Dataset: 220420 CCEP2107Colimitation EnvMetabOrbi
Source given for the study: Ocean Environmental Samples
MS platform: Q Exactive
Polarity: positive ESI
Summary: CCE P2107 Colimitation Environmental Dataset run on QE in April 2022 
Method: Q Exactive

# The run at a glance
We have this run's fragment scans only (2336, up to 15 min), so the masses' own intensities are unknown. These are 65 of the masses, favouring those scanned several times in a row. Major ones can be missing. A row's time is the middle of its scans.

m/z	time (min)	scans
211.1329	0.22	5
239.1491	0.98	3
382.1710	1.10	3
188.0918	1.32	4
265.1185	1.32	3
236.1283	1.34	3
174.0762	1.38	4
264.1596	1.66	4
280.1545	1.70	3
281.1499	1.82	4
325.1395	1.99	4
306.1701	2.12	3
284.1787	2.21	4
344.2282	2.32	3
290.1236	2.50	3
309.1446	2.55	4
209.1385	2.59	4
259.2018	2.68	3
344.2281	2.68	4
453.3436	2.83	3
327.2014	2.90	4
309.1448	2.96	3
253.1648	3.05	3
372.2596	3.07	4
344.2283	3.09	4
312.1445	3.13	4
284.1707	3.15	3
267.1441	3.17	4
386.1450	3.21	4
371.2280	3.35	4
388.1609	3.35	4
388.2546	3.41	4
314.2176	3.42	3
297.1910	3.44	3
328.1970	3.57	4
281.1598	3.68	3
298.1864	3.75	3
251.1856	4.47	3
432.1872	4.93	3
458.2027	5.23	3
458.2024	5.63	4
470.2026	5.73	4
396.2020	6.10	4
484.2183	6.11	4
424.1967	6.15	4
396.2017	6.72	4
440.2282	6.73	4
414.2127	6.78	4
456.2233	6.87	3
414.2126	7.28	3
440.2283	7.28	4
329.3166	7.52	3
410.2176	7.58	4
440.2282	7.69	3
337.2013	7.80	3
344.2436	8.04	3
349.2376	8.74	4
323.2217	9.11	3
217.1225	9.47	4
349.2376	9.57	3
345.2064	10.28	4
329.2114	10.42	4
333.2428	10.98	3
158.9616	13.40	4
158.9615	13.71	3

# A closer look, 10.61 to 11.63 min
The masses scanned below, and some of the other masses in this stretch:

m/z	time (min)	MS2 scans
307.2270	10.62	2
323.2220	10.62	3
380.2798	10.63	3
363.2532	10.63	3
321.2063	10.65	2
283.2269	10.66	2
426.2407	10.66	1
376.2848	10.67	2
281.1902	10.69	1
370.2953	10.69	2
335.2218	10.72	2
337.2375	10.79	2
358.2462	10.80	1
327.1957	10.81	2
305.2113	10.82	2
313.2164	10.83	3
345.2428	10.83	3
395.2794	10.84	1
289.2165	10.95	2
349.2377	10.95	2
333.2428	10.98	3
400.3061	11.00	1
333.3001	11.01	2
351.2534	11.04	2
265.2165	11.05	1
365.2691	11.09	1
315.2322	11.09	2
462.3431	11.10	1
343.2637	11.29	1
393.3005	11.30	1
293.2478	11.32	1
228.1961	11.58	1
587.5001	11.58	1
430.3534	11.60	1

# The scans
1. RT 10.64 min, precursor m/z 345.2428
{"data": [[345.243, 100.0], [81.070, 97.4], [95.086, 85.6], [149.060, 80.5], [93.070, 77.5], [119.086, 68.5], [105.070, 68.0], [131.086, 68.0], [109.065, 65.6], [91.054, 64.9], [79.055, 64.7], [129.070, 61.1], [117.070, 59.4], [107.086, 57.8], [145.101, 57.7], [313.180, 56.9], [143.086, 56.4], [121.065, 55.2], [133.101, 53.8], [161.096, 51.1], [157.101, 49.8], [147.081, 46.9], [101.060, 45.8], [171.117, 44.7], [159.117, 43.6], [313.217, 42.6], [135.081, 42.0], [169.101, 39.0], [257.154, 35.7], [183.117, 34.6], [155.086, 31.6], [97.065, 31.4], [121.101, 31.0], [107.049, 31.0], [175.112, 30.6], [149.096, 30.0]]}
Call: Composition C22H33O3+; not identified further. Confidence 0.99.
Peak formulas, by exact mass:
- 345.243 C22H33O3+ precursor
- 313.217 C21H29O2+ (CH4O lost)
- 257.154 C17H21O2+ (C5H12O lost)
- 183.117 C14H15+ (C8H18O3 lost)
- 175.112 C12H15O+ (C10H18O2 lost)
- 171.117 C13H15+ (C9H18O3 lost)
- 169.101 C13H13+ (C9H20O3 lost)
- 161.096 C11H13O+ (C11H20O2 lost)
- 159.117 C12H15+ (C10H18O3 lost)
- 157.101 C12H13+ (C10H20O3 lost)
- 155.086 C12H11+ (C10H22O3 lost)
- 149.096 C10H13O+ (C12H20O2 lost)
- 149.060 C9H9O2+ (C13H24O lost)
- 147.081 C10H11O+ (C12H22O2 lost)
- 145.101 C11H13+
- 143.086 C11H11+
- 135.081 C9H11O+
- 133.101 C10H13+
- 131.086 C10H11+
- 129.070 C10H9+
- 121.101 C9H13+
- 121.065 C8H9O+
- 119.086 C9H11+
- 117.070 C9H9+
- 109.065 C7H9O+
- 107.086 C8H11+
- 107.049 C7H7O+
- 105.070 C8H9+
- 101.060 C5H9O2+
- 97.065 C6H9O+
- 95.086 C7H11+
- 93.070 C7H9+
- 91.054 C7H7+
- 81.070 C6H9+
- 79.055 C6H7+

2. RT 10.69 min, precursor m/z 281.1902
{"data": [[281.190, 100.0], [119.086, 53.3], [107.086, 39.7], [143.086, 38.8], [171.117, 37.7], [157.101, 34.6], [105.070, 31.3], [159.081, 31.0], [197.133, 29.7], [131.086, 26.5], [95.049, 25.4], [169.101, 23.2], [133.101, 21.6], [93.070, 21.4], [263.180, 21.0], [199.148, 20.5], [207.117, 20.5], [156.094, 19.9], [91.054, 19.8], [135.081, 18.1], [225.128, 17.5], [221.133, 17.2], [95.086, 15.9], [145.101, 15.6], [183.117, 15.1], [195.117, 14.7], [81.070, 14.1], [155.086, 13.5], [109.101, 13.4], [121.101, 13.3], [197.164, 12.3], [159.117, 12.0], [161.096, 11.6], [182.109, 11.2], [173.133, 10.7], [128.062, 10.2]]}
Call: Composition C20H25O+; not identified further. Confidence 1.00.
Peak formulas, by exact mass:
- 281.190 C20H25O+ precursor
- 263.180 C20H23+ (H2O lost)
- 225.128 C16H17O+ (C4H8 lost)
- 221.133 C17H17+ (C3H8O lost)
- 207.117 C16H15+ (C4H10O lost)
- 199.148 C15H19+ (C5H6O lost)
- 197.133 C15H17+ (C5H8O lost)
- 195.117 C15H15+ (C5H10O lost)
- 183.117 C14H15+ (C6H10O lost)
- 182.109 C14H14+•
- 173.133 C13H17+ (C7H8O lost)
- 171.117 C13H15+ (C7H10O lost)
- 169.101 C13H13+ (C7H12O lost)
- 161.096 C11H13O+ (C9H12 lost)
- 159.117 C12H15+ (C8H10O lost)
- 159.081 C11H11O+ (C9H14 lost)
- 157.101 C12H13+ (C8H12O lost)
- 156.094 C12H12+•
- 155.086 C12H11+ (C8H14O lost)
- 145.101 C11H13+ (C9H12O lost)
- 143.086 C11H11+ (C9H14O lost)
- 135.081 C9H11O+ (C11H14 lost)
- 133.101 C10H13+ (C10H12O lost)
- 131.086 C10H11+ (C10H14O lost)
- 128.062 C10H8+•
- 121.101 C9H13+ (C11H12O lost)
- 119.086 C9H11+ (C11H14O lost)
- 109.101 C8H13+ (C12H12O lost)
- 107.086 C8H11+ (C12H14O lost)
- 105.070 C8H9+ (C12H16O lost)
- 95.086 C7H11+ (C13H14O lost)
- 95.049 C6H7O+ (C14H18 lost)
- 93.070 C7H9+ (C13H16O lost)
- 91.054 C7H7+ (C13H18O lost)
- 81.070 C6H9+

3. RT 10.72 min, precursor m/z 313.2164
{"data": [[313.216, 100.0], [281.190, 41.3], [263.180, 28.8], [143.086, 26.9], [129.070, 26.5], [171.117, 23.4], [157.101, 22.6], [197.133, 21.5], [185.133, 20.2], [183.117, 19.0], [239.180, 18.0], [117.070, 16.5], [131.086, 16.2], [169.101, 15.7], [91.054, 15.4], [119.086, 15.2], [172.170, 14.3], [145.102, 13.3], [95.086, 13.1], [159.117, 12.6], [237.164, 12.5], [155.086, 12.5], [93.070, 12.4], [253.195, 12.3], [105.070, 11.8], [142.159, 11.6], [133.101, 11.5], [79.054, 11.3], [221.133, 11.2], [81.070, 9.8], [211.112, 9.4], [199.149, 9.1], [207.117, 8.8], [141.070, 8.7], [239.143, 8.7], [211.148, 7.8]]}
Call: Composition C21H29O2+; not identified further. Confidence 1.00.
Peak formulas, by exact mass:
- 313.216 C21H29O2+ precursor
- 281.190 C20H25O+ (CH4O lost)
- 263.180 C20H23+
- 253.195 C19H25+ (C2H4O2 lost)
- 239.180 C18H23+ (C3H6O2 lost)
- 239.143 C17H19O+ (C4H10O lost)
- 237.164 C18H21+ (C3H8O2 lost)
- 211.148 C16H19+ (C5H10O2 lost)
- 211.112 C15H15O+ (C6H14O lost)
- 199.149 C15H19+ (C6H10O2 lost)
- 197.133 C15H17+ (C6H12O2 lost)
- 185.133 C14H17+ (C7H12O2 lost)
- 183.117 C14H15+ (C7H14O2 lost)
- 171.117 C13H15+ (C8H14O2 lost)
- 169.101 C13H13+ (C8H16O2 lost)
- 159.117 C12H15+ (C9H14O2 lost)
- 157.101 C12H13+ (C9H16O2 lost)
- 155.086 C12H11+ (C9H18O2 lost)
- 145.102 C11H13+ (C10H16O2 lost)
- 143.086 C11H11+ (C10H18O2 lost)
- 141.070 C11H9+ (C10H20O2 lost)
- 133.101 C10H13+ (C11H16O2 lost)
- 131.086 C10H11+ (C11H18O2 lost)
- 129.070 C10H9+ (C11H20O2 lost)
- 119.086 C9H11+ (C12H18O2 lost)
- 117.070 C9H9+ (C12H20O2 lost)
- 105.070 C8H9+
- 95.086 C7H11+
- 93.070 C7H9+
- 91.054 C7H7+
- 81.070 C6H9+
- 79.054 C6H7+

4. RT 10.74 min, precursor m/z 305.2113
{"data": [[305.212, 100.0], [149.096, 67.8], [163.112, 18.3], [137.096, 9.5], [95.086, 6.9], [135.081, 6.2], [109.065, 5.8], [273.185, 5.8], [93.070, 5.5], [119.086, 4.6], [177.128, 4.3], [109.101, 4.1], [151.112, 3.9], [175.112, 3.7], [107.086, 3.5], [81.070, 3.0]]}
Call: Composition C19H29O3+; not identified further. Confidence 1.00.
Peak formulas, by exact mass:
- 305.212 C19H29O3+ precursor
- 273.185 C18H25O2+ (CH4O lost)
- 177.128 C12H17O+ (C7H12O2 lost)
- 175.112 C12H15O+ (C7H14O2 lost)
- 163.112 C11H15O+ (C8H14O2 lost)
- 151.112 C10H15O+ (C9H14O2 lost)
- 149.096 C10H13O+ (C9H16O2 lost)
- 137.096 C9H13O+ (C10H16O2 lost)
- 135.081 C9H11O+ (C10H18O2 lost)
- 119.086 C9H11+ (C10H18O3 lost)
- 109.101 C8H13+ (C11H16O3 lost)
- 109.065 C7H9O+ (C12H20O2 lost)
- 107.086 C8H11+ (C11H18O3 lost)
- 95.086 C7H11+
- 93.070 C7H9+
- 81.070 C6H9+

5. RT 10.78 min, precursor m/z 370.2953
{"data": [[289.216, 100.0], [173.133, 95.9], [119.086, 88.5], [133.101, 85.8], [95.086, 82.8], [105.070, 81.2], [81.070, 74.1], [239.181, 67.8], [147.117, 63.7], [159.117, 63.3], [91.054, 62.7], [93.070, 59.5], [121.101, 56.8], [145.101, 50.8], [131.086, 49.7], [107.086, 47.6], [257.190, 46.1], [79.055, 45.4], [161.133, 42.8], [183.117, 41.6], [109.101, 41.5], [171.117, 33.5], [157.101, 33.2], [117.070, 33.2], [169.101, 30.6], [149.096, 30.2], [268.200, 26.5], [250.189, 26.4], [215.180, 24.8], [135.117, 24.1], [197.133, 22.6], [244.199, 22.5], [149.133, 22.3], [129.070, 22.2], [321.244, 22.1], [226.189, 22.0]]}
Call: Ion C21H40NO4+, likely [M+NH4]+ of C21H36O4; structure open. Confidence 0.97.
Peak formulas, by exact mass:
- 321.244 C20H33O3+
- 289.216 C19H29O2+
- 257.190 C18H25O+
- 239.181 C18H23+
- 197.133 C15H17+
- 183.117 C14H15+
- 173.133 C13H17+
- 171.117 C13H15+
- 169.101 C13H13+
- 161.133 C12H17+
- 159.117 C12H15+
- 157.101 C12H13+
- 149.133 C11H17+
- 149.096 C10H13O+
- 147.117 C11H15+
- 145.101 C11H13+
- 135.117 C10H15+
- 133.101 C10H13+
- 131.086 C10H11+
- 129.070 C10H9+
- 121.101 C9H13+
- 119.086 C9H11+
- 117.070 C9H9+
- 109.101 C8H13+
- 107.086 C8H11+
- 105.070 C8H9+
- 95.086 C7H11+
- 93.070 C7H9+
- 91.054 C7H7+
- 81.070 C6H9+
- 79.055 C6H7+

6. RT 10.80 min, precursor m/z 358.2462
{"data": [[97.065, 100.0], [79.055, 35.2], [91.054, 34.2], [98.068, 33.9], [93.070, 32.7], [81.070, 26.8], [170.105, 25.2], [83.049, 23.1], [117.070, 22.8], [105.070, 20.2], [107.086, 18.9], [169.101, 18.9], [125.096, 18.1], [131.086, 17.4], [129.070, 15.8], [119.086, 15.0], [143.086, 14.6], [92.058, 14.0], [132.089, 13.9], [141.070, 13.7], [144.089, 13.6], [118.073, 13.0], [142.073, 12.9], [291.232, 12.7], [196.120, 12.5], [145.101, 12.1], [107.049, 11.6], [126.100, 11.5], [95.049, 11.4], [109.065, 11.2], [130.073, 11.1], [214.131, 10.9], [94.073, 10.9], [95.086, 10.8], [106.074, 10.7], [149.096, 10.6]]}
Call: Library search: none. Formula: undetermined. Low-mass fragments fit 149.096 C10H13O+, 145.101 C11H13+, 143.086 C11H11+, 141.070 C11H9+, 131.086 C10H11+, 129.070 C10H9+, 125.096 C8H13O+, 119.086 C9H11+, 117.070 C9H9+, 109.065 C7H9O+, 107.086 C8H11+, 107.049 C7H7O+, 105.070 C8H9+, 97.065 C6H9O+, 95.086 C7H11+, 95.049 C6H7O+, 93.070 C7H9+, 91.054 C7H7+, 83.049 C5H7O+, 81.070 C6H9+, 79.055 C6H7+. Commonly read as 91.054 (benzyl or tropylium), though other structures fit.

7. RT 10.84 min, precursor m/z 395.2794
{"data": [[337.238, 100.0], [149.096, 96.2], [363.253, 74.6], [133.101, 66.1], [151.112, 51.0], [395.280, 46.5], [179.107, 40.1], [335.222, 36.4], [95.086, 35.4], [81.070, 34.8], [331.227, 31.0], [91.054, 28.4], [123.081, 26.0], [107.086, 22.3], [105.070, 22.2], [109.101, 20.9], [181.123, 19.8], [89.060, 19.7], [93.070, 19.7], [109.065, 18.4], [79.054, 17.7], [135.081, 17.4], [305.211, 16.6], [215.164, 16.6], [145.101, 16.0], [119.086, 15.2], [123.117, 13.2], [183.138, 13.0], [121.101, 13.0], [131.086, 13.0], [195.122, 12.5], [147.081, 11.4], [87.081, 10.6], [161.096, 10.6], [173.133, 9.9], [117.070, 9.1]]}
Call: Composition C23H39O5+; not identified further. Confidence 0.97.
Peak formulas, by exact mass:
- 395.280 C23H39O5+ precursor
- 363.253 C22H35O4+ (CH4O lost)
- 337.238 C20H33O4+ (C3H6O lost)
- 335.222 C20H31O4+ (C3H8O lost)
- 331.227 C21H31O3+
- 305.211 C19H29O3+ (C4H10O2 lost)
- 215.164 C12H23O3+ (C11H16O2 lost)
- 195.122 C8H19O5+
- 183.138 C11H19O2+
- 181.123 C11H17O2+
- 179.107 C11H15O2+
- 173.133 C13H17+
- 161.096 C11H13O+
- 151.112 C10H15O+
- 149.096 C10H13O+
- 147.081 C10H11O+
- 145.101 C11H13+
- 135.081 C9H11O+
- 133.101 C10H13+
- 131.086 C10H11+
- 123.117 C9H15+
- 123.081 C8H11O+
- 121.101 C9H13+
- 119.086 C9H11+
- 117.070 C9H9+
- 109.101 C8H13+
- 109.065 C7H9O+
- 107.086 C8H11+
- 105.070 C8H9+
- 95.086 C7H11+
- 93.070 C7H9+
- 91.054 C7H7+
- 87.081 C5H11O+
- 81.070 C6H9+
- 79.054 C6H7+

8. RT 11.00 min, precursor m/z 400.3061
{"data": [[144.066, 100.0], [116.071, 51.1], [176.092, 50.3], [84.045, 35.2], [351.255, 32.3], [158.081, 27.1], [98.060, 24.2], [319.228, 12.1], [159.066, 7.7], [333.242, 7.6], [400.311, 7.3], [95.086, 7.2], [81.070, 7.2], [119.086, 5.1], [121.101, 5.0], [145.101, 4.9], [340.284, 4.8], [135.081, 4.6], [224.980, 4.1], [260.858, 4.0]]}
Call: Ion C22H42NO5+, likely [M+H]+ of C22H41NO5; structure open. Confidence 0.97.
Peak formulas, by exact mass:
- 400.311 C22H42NO5+ precursor
- 340.284 C20H38NO3+ (C2H4O2 lost)
- 333.242 C21H33O3+
- 319.228 C20H31O3+
- 176.092 C7H14NO4+
- 159.066 C7H11O4+
- 158.081 C7H12NO3+
- 145.101 C11H13+
- 144.066 C6H10NO3+
- 135.081 C9H11O+
- 121.101 C9H13+
- 119.086 C9H11+
- 116.071 C5H10NO2+
- 98.060 C5H8NO+
- 95.086 C7H11+
- 84.045 C4H6NO+
- 81.070 C6H9+

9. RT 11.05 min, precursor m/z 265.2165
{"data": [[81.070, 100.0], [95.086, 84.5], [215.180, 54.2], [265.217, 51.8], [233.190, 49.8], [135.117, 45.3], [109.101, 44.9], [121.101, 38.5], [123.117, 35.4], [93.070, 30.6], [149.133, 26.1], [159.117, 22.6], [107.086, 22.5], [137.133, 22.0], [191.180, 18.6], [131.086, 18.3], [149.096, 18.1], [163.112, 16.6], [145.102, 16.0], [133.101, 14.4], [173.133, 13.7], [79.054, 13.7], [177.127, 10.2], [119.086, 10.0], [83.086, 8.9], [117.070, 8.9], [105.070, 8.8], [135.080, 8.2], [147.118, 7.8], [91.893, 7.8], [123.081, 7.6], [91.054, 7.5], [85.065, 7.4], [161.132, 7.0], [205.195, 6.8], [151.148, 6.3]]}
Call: Composition C17H29O2+; not identified further. Confidence 1.00. Class: Fatty Acyls.
Peak formulas, by exact mass:
- 265.217 C17H29O2+ precursor
- 233.190 C16H25O+ (CH4O lost)
- 215.180 C16H23+
- 205.195 C15H25+ (C2H4O2 lost)
- 191.180 C14H23+ (C3H6O2 lost)
- 177.127 C12H17O+ (C5H12O lost)
- 163.112 C11H15O+ (C6H14O lost)
- 161.132 C12H17+ (C5H12O2 lost)
- 151.148 C11H19+ (C6H10O2 lost)
- 149.133 C11H17+ (C6H12O2 lost)
- 149.096 C10H13O+ (C7H16O lost)
- 147.118 C11H15+ (C6H14O2 lost)
- 145.102 C11H13+
- 137.133 C10H17+ (C7H12O2 lost)
- 135.117 C10H15+ (C7H14O2 lost)
- 135.080 C9H11O+ (C8H18O lost)
- 133.101 C10H13+ (C7H16O2 lost)
- 131.086 C10H11+
- 123.117 C9H15+ (C8H14O2 lost)
- 123.081 C8H11O+ (C9H18O lost)
- 121.101 C9H13+ (C8H16O2 lost)
- 119.086 C9H11+ (C8H18O2 lost)
- 117.070 C9H9+
- 109.101 C8H13+ (C9H16O2 lost)
- 107.086 C8H11+ (C9H18O2 lost)
- 105.070 C8H9+ (C9H20O2 lost)
- 95.086 C7H11+ (C10H18O2 lost)
- 93.070 C7H9+ (C10H20O2 lost)
- 91.054 C7H7+ (C10H22O2 lost)
- 85.065 C5H9O+ (C12H20O lost)
- 83.086 C6H11+ (C11H18O2 lost)
- 81.070 C6H9+ (C11H20O2 lost)
- 79.054 C6H7+ (C11H22O2 lost)

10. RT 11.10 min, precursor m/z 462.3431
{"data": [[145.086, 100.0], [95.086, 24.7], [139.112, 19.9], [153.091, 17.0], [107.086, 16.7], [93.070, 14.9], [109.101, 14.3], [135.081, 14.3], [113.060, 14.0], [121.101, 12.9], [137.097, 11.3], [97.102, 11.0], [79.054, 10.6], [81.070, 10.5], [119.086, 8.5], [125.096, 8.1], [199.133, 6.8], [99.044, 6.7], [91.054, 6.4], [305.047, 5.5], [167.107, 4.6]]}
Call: Ion formula probably C24H48NO7+. Confidence 0.57.
Peak formulas, by exact mass:
- 199.133 C11H19O3+
- 167.107 C10H15O2+
- 153.091 C9H13O2+
- 145.086 C7H13O3+
- 139.112 C9H15O+
- 137.097 C9H13O+
- 135.081 C9H11O+
- 125.096 C8H13O+
- 121.101 C9H13+
- 119.086 C9H11+
- 113.060 C6H9O2+
- 109.101 C8H13+
- 107.086 C8H11+
- 99.044 C5H7O2+
- 97.102 C7H13+
- 95.086 C7H11+
- 93.070 C7H9+
- 91.054 C7H7+
- 81.070 C6H9+
- 79.054 C6H7+

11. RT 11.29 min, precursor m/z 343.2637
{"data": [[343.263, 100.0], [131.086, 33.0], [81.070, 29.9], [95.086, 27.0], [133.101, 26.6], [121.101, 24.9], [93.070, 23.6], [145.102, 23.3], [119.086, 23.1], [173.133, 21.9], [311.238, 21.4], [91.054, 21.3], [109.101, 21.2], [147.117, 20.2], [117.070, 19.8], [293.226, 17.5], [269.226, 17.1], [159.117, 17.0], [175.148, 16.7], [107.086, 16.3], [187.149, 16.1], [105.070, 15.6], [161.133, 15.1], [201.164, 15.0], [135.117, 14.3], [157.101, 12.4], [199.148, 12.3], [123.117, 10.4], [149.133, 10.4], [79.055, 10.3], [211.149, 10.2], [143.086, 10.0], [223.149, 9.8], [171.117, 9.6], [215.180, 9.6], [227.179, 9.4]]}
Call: Composition C23H35O2+; not identified further. Confidence 1.00. Class: Fatty Acyls.
Peak formulas, by exact mass:
- 343.263 C23H35O2+ precursor
- 311.238 C22H31O+ (CH4O lost)
- 293.226 C22H29+
- 269.226 C20H29+ (C3H6O2 lost)
- 227.179 C17H23+ (C6H12O2 lost)
- 215.180 C16H23+ (C7H12O2 lost)
- 211.149 C16H19+ (C7H16O2 lost)
- 201.164 C15H21+ (C8H14O2 lost)
- 199.148 C15H19+ (C8H16O2 lost)
- 187.149 C14H19+ (C9H16O2 lost)
- 175.148 C13H19+ (C10H16O2 lost)
- 173.133 C13H17+ (C10H18O2 lost)
- 171.117 C13H15+ (C10H20O2 lost)
- 161.133 C12H17+ (C11H18O2 lost)
- 159.117 C12H15+ (C11H20O2 lost)
- 157.101 C12H13+ (C11H22O2 lost)
- 149.133 C11H17+ (C12H18O2 lost)
- 147.117 C11H15+ (C12H20O2 lost)
- 145.102 C11H13+ (C12H22O2 lost)
- 143.086 C11H11+
- 135.117 C10H15+
- 133.101 C10H13+
- 131.086 C10H11+
- 123.117 C9H15+
- 121.101 C9H13+
- 119.086 C9H11+
- 117.070 C9H9+
- 109.101 C8H13+
- 107.086 C8H11+
- 105.070 C8H9+
- 95.086 C7H11+
- 93.070 C7H9+
- 91.054 C7H7+
- 81.070 C6H9+
- 79.055 C6H7+

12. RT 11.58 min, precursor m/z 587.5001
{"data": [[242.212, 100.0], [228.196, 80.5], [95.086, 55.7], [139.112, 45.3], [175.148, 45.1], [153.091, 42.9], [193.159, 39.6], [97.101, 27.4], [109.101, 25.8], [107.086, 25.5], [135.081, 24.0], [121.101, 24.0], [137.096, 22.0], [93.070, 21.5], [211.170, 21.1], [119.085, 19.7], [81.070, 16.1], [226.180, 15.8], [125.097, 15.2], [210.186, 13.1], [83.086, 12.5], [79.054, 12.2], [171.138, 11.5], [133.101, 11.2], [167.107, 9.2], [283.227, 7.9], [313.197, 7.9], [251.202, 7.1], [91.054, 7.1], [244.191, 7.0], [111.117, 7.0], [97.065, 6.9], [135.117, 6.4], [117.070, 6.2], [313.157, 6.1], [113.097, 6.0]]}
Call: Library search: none. Tentative formulas, best first: C33H67N2O6+ 0.77. Top candidate: [M+NH4]+ of C33H63NO6. If C33H67N2O6+: fragments: 283.227 C17H31O3+, 251.202 C16H27O2+, 244.191 C13H26NO3+, 242.212 C14H28NO2+, 228.196 C13H26NO2+, 226.180 C13H24NO2+, 211.170 C13H23O2+, 210.186 C13H24NO+, 193.159 C13H21O+, 175.148 C13H19+, 171.138 C10H19O2+, 167.107 C10H15O2+, 153.091 C9H13O2+, 139.112 C9H15O+, 137.096 C9H13O+, 135.117 C10H15+, 135.081 C9H11O+, 133.101 C10H13+, 125.097 C8H13O+, 121.101 C9H13+, 119.085 C9H11+, 117.070 C9H9+, 113.097 C7H13O+, 111.117 C8H15+, 109.101 C8H13+, 107.086 C8H11+, 97.101 C7H13+, 97.065 C6H9O+, 95.086 C7H11+, 93.070 C7H9+, 91.054 C7H7+, 83.086 C6H11+, 81.070 C6H9+, 79.054 C6H7+.

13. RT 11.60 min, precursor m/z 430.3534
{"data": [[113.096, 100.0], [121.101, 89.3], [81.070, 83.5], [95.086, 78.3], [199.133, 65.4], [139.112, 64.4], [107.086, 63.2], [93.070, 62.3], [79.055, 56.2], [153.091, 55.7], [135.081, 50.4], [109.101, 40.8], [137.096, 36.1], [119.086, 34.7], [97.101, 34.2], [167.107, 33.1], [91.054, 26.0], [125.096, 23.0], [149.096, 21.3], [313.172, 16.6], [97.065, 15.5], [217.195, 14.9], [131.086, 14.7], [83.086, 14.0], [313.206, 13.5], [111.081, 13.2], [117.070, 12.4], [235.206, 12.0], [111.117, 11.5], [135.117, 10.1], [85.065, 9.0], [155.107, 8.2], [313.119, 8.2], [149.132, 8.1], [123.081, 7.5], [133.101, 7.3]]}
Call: The ion is best explained as C24H48NO5+.
Peak formulas, by exact mass:
- 235.206 C16H27O+
- 217.195 C16H25+
- 199.133 C11H19O3+
- 167.107 C10H15O2+
- 155.107 C9H15O2+
- 153.091 C9H13O2+
- 149.132 C11H17+
- 149.096 C10H13O+
- 139.112 C9H15O+
- 137.096 C9H13O+
- 135.117 C10H15+
- 135.081 C9H11O+
- 133.101 C10H13+
- 131.086 C10H11+
- 125.096 C8H13O+
- 123.081 C8H11O+
- 121.101 C9H13+
- 119.086 C9H11+
- 117.070 C9H9+
- 113.096 C7H13O+
- 111.117 C8H15+
- 111.081 C7H11O+
- 109.101 C8H13+
- 107.086 C8H11+
- 97.101 C7H13+
- 97.065 C6H9O+
- 95.086 C7H11+
- 93.070 C7H9+
- 91.054 C7H7+
- 85.065 C5H9O+
- 83.086 C6H11+
- 81.070 C6H9+
- 79.055 C6H7+

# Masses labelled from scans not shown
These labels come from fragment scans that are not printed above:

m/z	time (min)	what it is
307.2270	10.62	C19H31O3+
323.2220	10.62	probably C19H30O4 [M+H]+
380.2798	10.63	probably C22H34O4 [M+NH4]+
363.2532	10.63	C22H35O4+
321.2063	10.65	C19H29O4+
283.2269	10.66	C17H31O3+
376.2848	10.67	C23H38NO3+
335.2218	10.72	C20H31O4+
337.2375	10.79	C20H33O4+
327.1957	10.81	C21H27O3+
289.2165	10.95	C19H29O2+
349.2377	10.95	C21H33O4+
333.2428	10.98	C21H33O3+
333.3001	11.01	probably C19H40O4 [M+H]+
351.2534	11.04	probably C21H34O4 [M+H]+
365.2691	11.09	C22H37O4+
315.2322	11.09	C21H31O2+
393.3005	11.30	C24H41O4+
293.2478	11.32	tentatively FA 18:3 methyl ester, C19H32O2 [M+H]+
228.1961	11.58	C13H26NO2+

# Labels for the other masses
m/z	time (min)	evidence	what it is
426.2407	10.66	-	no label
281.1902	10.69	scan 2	C20H25O+
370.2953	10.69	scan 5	probably C21H36O4 [M+NH4]+, in a PEG-type series, so probably a contaminant
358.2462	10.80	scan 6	no label
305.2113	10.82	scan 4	C19H29O3+
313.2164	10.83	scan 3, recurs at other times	C21H29O2+ (perhaps background, or a peak's tail)
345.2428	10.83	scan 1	C22H33O3+
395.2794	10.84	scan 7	C23H39O5+
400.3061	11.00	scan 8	probably C22H41NO5 [M+H]+
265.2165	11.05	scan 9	C17H29O2+
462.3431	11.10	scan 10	tentatively C24H48NO7+
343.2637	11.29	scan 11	C23H35O2+
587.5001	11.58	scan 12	no label
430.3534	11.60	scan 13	C24H48NO5+